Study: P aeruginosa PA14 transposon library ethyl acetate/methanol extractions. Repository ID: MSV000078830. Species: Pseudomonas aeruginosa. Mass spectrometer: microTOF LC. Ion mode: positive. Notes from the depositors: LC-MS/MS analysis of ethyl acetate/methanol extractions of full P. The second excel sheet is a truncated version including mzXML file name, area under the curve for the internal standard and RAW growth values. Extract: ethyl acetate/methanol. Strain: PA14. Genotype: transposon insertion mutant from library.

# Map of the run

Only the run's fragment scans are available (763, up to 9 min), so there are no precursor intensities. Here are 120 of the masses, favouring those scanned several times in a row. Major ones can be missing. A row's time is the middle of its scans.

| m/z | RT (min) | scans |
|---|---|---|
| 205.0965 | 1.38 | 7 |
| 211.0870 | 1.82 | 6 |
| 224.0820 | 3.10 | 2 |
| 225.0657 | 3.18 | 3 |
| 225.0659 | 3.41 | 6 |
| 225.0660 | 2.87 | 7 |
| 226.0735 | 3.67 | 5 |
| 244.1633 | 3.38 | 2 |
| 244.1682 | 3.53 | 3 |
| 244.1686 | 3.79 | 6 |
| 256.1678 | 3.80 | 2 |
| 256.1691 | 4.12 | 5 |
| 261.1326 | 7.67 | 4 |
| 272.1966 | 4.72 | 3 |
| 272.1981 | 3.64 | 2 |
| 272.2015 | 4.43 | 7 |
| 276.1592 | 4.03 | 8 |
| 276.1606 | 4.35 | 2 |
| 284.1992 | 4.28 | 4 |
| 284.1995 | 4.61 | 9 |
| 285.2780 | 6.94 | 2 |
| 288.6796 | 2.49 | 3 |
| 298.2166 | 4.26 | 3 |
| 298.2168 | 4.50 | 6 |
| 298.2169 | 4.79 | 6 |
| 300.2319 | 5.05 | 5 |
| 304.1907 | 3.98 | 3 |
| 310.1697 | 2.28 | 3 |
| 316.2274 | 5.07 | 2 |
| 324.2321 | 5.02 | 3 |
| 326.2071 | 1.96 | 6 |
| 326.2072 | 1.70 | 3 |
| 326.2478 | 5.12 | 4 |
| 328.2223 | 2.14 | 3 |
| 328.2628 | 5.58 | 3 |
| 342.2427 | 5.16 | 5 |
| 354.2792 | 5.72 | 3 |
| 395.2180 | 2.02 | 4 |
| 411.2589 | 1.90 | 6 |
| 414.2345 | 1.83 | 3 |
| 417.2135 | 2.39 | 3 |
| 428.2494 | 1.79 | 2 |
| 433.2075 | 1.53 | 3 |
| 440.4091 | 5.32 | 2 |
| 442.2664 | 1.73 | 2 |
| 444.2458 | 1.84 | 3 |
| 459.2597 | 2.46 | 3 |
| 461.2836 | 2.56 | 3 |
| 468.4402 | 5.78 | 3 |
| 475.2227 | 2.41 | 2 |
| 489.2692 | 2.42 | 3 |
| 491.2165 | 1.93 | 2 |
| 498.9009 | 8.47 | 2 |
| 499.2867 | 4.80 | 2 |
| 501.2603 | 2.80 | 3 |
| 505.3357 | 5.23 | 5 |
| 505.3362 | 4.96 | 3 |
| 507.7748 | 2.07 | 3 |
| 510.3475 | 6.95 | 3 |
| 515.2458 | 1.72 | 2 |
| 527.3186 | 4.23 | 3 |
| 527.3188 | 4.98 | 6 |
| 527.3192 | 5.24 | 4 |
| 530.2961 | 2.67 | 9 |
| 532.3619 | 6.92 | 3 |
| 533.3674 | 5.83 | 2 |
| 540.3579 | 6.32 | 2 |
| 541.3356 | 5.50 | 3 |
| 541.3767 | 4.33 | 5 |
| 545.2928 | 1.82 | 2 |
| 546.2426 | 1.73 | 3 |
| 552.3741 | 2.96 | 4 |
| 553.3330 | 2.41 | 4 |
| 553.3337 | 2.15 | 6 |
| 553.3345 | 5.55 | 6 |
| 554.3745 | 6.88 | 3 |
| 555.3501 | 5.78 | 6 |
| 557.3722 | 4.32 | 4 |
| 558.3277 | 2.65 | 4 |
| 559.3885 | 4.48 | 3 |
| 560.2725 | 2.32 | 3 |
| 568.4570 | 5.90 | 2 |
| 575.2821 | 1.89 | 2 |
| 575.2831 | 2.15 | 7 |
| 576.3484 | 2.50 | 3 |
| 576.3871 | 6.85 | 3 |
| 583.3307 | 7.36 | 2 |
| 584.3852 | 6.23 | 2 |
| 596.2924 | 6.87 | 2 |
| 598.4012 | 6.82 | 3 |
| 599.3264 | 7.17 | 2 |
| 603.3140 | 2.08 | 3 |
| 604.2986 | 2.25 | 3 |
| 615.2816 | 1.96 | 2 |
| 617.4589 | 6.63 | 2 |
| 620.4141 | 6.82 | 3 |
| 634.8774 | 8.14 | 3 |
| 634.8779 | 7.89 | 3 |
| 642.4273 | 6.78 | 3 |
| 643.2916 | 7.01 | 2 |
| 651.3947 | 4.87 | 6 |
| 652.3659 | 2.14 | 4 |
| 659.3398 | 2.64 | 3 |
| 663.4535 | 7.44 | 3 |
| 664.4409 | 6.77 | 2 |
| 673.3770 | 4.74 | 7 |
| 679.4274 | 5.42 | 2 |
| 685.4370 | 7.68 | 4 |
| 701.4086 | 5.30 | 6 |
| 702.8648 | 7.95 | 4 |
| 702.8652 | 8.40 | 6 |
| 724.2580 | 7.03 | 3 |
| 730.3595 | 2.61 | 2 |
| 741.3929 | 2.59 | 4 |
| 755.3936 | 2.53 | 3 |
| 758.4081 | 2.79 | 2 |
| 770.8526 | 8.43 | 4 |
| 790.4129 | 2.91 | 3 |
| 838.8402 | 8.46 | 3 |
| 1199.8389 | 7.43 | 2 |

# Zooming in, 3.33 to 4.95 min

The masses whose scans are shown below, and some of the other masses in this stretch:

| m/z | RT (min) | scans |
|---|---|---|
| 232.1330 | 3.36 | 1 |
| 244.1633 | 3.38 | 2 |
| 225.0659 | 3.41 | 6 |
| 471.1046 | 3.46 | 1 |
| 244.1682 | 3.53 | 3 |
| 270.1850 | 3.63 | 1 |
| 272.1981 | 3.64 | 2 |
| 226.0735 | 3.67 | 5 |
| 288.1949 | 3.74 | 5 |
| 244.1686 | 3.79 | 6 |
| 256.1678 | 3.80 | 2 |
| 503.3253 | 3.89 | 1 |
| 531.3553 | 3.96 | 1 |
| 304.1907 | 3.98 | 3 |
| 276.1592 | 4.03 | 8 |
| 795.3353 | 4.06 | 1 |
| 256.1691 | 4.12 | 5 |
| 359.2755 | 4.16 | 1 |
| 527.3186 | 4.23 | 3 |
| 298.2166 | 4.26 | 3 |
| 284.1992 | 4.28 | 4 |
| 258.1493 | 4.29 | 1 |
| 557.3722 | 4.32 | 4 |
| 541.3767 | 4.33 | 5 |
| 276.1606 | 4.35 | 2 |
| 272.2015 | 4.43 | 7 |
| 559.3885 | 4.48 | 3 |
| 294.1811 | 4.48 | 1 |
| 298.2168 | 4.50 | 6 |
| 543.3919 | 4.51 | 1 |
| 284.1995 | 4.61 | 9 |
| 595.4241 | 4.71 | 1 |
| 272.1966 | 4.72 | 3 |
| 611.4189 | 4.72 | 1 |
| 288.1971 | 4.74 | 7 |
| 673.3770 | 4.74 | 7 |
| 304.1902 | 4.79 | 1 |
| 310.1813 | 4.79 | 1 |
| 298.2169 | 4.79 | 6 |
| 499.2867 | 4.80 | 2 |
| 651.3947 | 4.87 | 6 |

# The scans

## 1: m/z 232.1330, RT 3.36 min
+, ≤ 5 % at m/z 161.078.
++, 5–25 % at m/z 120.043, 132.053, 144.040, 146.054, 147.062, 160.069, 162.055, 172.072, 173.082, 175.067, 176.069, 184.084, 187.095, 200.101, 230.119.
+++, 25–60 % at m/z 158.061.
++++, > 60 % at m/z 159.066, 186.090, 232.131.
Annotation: C14H18NO2+; most likely C14H17NO2 as [M+H]+. No structure assigned. (p = 0.77).
Peak assignments: 120.043 C7H6NO+; 158.061 C10H8NO+; 162.055 C9H8NO2+; 176.069 C10H10NO2+; 186.090 C12H12NO+; 232.131 C14H18NO2+ (precursor)

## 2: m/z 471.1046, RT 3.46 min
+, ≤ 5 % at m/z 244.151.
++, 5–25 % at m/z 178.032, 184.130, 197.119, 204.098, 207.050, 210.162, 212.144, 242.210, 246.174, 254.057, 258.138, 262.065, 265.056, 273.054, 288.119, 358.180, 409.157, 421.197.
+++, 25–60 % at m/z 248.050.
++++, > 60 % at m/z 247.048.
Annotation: Composition C26H16N4NaO4+; not identified further. This scan alone may not settle the call. (p = 0.93)

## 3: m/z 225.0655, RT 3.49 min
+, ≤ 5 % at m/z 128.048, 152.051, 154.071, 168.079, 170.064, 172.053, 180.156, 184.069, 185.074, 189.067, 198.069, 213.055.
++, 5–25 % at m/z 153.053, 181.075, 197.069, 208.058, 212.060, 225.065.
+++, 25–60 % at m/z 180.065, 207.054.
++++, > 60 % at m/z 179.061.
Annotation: Best structure, with high confidence: phenazine-1-carboxylic acid, O=C(O)c1cccc2nc3ccccc3nc12 (C13H8N2O2, [M+H]+). (p = 0.96).
Peak assignments: 179.061 C12H7N2+; 181.075 C12H9N2+; 197.069 C12H9N2O+; 207.054 C13H7N2O+; 225.065 C13H9N2O2+ (precursor)
Ranked candidates for C13H8N2O2 [M+H]+: phenazine-1-carboxylic acid, O=C(O)c1cccc2nc3ccccc3nc12 (0.96); something else (0.04)

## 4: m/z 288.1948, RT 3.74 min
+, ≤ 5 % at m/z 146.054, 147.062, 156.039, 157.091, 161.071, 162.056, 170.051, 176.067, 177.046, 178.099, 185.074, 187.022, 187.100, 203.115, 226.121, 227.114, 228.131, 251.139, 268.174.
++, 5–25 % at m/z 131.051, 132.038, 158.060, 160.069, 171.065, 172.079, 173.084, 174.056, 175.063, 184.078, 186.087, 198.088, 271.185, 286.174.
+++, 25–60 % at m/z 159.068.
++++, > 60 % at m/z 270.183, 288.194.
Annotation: Ion formula probably C18H26NO2+. This scan alone may not settle the call. (p = 0.85).
Peak assignments: 158.060 C10H8NO+; 174.056 C10H8NO2+; 270.183 C18H24NO+; 288.194 C18H26NO2+ (precursor)

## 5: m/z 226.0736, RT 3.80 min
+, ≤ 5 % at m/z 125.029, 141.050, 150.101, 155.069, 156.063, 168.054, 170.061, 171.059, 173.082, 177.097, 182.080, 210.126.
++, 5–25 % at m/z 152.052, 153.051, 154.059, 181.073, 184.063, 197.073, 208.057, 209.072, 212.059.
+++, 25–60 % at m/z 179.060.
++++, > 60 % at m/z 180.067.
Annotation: Reads as calcium adduct ion (CaC6H18O6+). This scan alone may not settle the call. (p = 0.79)

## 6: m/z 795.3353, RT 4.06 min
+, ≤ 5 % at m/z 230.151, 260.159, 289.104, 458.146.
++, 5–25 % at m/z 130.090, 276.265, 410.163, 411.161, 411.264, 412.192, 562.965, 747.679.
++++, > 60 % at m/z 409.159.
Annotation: Ion formula probably C44H52NaO12+. Another ion of the same compound would help confirm this. (p = 0.65)

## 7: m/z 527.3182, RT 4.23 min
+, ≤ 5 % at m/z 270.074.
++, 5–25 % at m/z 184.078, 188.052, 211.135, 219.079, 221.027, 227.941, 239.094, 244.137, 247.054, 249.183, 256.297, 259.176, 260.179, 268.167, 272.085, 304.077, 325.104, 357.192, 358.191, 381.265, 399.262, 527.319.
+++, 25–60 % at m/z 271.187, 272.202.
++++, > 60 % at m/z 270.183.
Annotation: Tentatively Rha-C10-C10, CCCCCCCC(CC(=O)O)OC(=O)CC(CCCCCCC)OC1OC(C)C(O)C(O)C1O or a related isomer (C26H48O9, [M+Na]+). This scan alone may not settle the call. (p = 0.55).
Peak assignments: 357.192 C18H29O7+; 381.265 C22H37O5+; 399.262 C18H39O9+; 527.319 C26H48NaO9+ (precursor)

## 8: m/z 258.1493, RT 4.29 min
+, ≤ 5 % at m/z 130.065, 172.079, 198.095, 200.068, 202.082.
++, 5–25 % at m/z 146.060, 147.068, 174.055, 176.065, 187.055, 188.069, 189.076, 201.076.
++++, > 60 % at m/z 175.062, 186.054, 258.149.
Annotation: Reads as calcium adduct ion (CaC13H25NNa+). (p = 0.64)

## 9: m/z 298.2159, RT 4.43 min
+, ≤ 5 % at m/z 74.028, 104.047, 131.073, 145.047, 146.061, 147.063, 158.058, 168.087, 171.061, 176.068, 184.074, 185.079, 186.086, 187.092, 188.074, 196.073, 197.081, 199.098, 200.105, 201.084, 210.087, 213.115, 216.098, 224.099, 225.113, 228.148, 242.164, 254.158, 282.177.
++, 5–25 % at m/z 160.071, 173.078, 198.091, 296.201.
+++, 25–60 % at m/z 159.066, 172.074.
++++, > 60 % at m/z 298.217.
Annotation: Tentatively CCCCCCCCC=CCc1cc(=O)c2ccccc2[nH]1 or a related isomer (C20H27NO, [M+H]+). (p = 0.65).
Peak assignments: 146.061 C9H8NO+; 158.058 C10H8NO+; 172.074 C11H10NO+; 198.091 C13H12NO+; 200.105 C13H14NO+; 298.217 C20H28NO+ (precursor)
Ranked candidates for C20H27NO [M+H]+: CCCCCCCCC=CCc1cc(=O)c2ccccc2[nH]1 (0.25); 2-[(E)-dec-1-enyl]-1-methylquinolin-4-one, CCCCCCCCC=Cc1cc(=O)c2ccccc2n1C (0.06); 2-octyl-1-prop-1-enylquinolin-4-one, CC=Cn1c(CCCCCCCC)cc(=O)c2ccccc21 (0.04); something else (0.65)

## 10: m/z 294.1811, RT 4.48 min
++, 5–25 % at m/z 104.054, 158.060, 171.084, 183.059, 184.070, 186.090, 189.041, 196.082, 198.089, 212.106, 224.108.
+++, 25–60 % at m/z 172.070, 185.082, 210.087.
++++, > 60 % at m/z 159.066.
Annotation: Tentatively 2-Nonylquinolin-4(1h)-One, CCCCCCCCCc1cc(=O)c2ccccc2[nH]1 or a related isomer (C18H25NO, [M+Na]+). This scan alone may not settle the call. (p = 0.50).
Peak assignments: 158.060 C10H8NO+; 210.087 C12H13NNaO+
Ranked candidates for C18H25NO [M+Na]+: 2-Nonylquinolin-4(1h)-One, CCCCCCCCCc1cc(=O)c2ccccc2[nH]1 (0.32); something else (0.68)

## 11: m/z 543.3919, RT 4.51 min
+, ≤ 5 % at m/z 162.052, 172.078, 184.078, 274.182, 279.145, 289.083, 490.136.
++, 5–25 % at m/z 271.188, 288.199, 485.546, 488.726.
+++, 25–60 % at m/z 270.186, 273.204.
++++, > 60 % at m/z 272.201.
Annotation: Elutes with scan 10, and together they fit one molecule, C18H25NO, as [M+Na]+ there and [2M+H]+ here. The ion is then C36H51N2O2+.
Peak assignments: 270.186 C18H24NO+; 272.201 C18H26NO+

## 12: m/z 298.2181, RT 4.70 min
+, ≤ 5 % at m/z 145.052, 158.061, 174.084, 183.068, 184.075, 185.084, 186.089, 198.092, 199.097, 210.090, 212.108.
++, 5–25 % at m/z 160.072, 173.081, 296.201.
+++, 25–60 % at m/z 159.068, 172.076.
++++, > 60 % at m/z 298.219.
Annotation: Tentatively CCCCCCCCC=CCc1cc(=O)c2ccccc2[nH]1 or a related isomer (C20H27NO, [M+H]+). (p = 0.53).
Peak assignments: 172.076 C11H10NO+; 184.075 C12H10NO+; 186.089 C12H12NO+; 198.092 C13H12NO+; 298.219 C20H28NO+ (precursor)

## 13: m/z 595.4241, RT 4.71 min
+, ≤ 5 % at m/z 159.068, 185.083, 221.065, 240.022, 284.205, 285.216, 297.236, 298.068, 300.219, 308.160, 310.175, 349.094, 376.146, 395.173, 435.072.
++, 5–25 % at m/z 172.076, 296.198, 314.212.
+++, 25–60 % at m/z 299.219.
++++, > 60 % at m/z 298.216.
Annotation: Comes out with scan 12, and together they fit one molecule, C20H27NO, as [M+H]+ there and [2M+H]+ here. So this ion is probably C40H55N2O2+.
Peak assignments: 172.076 C11H10NO+; 296.198 C20H26NO+; 298.216 C20H28NO+; 314.212 C20H28NO2+

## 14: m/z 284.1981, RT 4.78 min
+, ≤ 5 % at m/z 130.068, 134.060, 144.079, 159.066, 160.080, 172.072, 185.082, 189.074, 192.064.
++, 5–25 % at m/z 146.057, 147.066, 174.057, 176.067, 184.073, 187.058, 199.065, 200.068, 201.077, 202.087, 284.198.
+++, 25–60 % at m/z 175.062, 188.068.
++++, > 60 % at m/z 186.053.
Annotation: Reads as calcium adduct ion (CaC13H30N3O+). (p = 0.91)

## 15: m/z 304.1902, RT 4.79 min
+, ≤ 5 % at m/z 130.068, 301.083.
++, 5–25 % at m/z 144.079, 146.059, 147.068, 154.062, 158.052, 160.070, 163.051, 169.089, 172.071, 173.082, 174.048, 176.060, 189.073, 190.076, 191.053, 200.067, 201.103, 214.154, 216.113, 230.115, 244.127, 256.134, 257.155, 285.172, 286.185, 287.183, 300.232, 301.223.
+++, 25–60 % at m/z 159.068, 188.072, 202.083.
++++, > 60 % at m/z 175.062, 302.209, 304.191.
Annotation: Ion formula probably C18H26NO3+. (p = 0.88).
Peak assignments: 144.079 C10H10N+; 146.059 C9H8NO+; 188.072 C11H10NO2+; 202.083 C12H12NO2+; 230.115 C14H16NO2+; 256.134 C16H18NO2+; 257.155 C17H21O2+; 304.191 C18H26NO3+ (precursor)

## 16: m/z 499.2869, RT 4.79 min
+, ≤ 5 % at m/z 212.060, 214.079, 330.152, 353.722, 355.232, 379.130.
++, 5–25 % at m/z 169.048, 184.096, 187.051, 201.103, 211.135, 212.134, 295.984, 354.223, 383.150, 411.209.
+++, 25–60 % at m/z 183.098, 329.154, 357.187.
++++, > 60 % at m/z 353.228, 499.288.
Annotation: Tentatively CCCCCCCC(CC(=O)O)OC(=O)CC(CCCCC)OC1OC(C)C(O)C(O)C1O or a related isomer (C24H44O9, [M+Na]+). (p = 0.52).
Peak assignments: 183.098 C8H16NaO3+; 329.154 C14H26NaO7+; 353.228 C18H34NaO5+; 499.288 C24H44NaO9+ (precursor)
Ranked candidates for C24H44O9 [M+Na]+: CCCCCCCC(CC(=O)O)OC(=O)CC(CCCCC)OC1OC(C)C(O)C(O)C1O (0.14); CCCCCCCC(CC(=O)OC(CCCCC)CC(=O)O)OC1OC(C)C(O)C(O)C1O (in silico) (0.05); something else (0.81)

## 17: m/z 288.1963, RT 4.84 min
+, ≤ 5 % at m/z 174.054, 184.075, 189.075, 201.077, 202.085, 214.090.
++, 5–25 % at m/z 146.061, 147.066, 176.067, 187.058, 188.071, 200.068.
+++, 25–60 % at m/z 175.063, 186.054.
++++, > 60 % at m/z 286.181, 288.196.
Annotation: Composition C18H26NO2+; not identified further.

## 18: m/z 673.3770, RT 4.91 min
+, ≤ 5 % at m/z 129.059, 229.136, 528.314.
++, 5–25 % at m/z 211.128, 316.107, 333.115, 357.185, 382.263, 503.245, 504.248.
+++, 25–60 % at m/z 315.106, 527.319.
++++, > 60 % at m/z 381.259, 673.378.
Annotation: Tentatively Rha-Rha-C10-C10, CCCCCCCC(CC(=O)O)OC(=O)CC(CCCCCCC)OC1OC(C)C(O)C(O)C1OC1OC(C)C(O)C(O)C1O or a related isomer (C32H58O13, [M+Na]+). (p = 0.66).
Peak assignments: 211.128 C10H20NaO3+; 673.378 C32H58NaO13+ (precursor)

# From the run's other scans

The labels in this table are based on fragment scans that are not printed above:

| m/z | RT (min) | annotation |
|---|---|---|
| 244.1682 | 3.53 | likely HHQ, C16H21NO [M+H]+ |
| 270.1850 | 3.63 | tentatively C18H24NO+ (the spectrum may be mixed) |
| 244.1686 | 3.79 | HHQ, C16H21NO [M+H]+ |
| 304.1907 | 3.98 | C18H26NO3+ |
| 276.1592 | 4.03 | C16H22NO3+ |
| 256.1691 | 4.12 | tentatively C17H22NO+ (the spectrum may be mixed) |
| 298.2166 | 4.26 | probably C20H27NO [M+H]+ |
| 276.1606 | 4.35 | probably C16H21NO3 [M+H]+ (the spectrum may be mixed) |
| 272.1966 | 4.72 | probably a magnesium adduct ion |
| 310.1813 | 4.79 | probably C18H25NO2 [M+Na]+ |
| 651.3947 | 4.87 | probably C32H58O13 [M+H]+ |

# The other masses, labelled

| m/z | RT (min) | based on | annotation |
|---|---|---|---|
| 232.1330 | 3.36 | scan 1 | probably C14H17NO2 [M+H]+ |
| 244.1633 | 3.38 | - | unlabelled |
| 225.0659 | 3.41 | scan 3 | phenazine-1-carboxylic acid, C13H8N2O2 [M+H]+ |
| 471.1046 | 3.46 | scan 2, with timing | probably [2M+Na]+ of the molecule that gives 225.0659 (phenazine-1-carboxylic acid) |
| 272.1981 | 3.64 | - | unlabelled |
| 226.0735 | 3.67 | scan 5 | probably a calcium adduct ion |
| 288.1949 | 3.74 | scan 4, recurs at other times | tentatively C18H26NO2+ (perhaps background, or a peak's tail) |
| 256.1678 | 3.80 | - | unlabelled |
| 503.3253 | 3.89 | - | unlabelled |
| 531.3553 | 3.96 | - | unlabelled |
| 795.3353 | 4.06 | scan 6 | tentatively C44H52NaO12+ |
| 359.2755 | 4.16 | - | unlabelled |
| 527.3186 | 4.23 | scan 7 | tentatively Rha-C10-C10 or an isomer, C26H48O9 [M+Na]+ |
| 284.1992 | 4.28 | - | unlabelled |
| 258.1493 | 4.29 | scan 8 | probably a calcium adduct ion |
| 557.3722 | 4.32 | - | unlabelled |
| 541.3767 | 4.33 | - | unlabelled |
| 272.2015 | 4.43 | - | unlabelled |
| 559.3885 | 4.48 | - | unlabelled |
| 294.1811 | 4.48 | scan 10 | tentatively 2-Nonylquinolin-4(1h)-One or an isomer, C18H25NO [M+Na]+ |
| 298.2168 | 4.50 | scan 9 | tentatively CCCCCCCCC=CCc1cc(=O)c2ccccc2[nH]1 or an isomer, C20H27NO [M+H]+ |
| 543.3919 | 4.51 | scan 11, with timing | probably [2M+H]+ of the molecule that gives 294.1811 (tentatively 2-Nonylquinolin-4(1h)-One or an isomer) |
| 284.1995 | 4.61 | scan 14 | probably a calcium adduct ion |
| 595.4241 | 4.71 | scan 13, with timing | probably [2M+H]+ of the molecule that gives 298.2169 (tentatively CCCCCCCCC=CCc1cc(=O)c2ccccc2[nH]1 or an isomer) |
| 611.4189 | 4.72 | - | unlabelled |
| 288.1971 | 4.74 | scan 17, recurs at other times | probably C18H26NO2+ (perhaps background, or a peak's tail) |
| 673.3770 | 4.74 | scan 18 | tentatively Rha-Rha-C10-C10 or an isomer, C32H58O13 [M+Na]+ |
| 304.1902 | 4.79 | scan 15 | tentatively C18H26NO3+ |
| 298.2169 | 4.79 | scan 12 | tentatively CCCCCCCCC=CCc1cc(=O)c2ccccc2[nH]1 or an isomer, C20H27NO [M+H]+ |
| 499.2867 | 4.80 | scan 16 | tentatively CCCCCCCC(CC(=O)O)OC(=O)CC(CCCCC)OC1OC(C)C(O)C(O)C1O or an isomer, C24H44O9 [M+Na]+ |

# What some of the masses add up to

- At 3.41 min, 2 masses probably come from one molecule, phenazine-1-carboxylic acid (C13H8N2O2): 225.0659 [M+H]+ and 471.1046 [2M+Na]+.
- At 4.48 min, 2 masses probably come from one molecule, tentatively 2-Nonylquinolin-4(1h)-One or an isomer (C18H25NO): 294.1811 [M+Na]+ and 543.3919 [2M+H]+.
- At 4.79 min, 2 masses probably come from one molecule, tentatively CCCCCCCCC=CCc1cc(=O)c2ccccc2[nH]1 or an isomer (C20H27NO): 298.2169 [M+H]+ and 595.4241 [2M+H]+.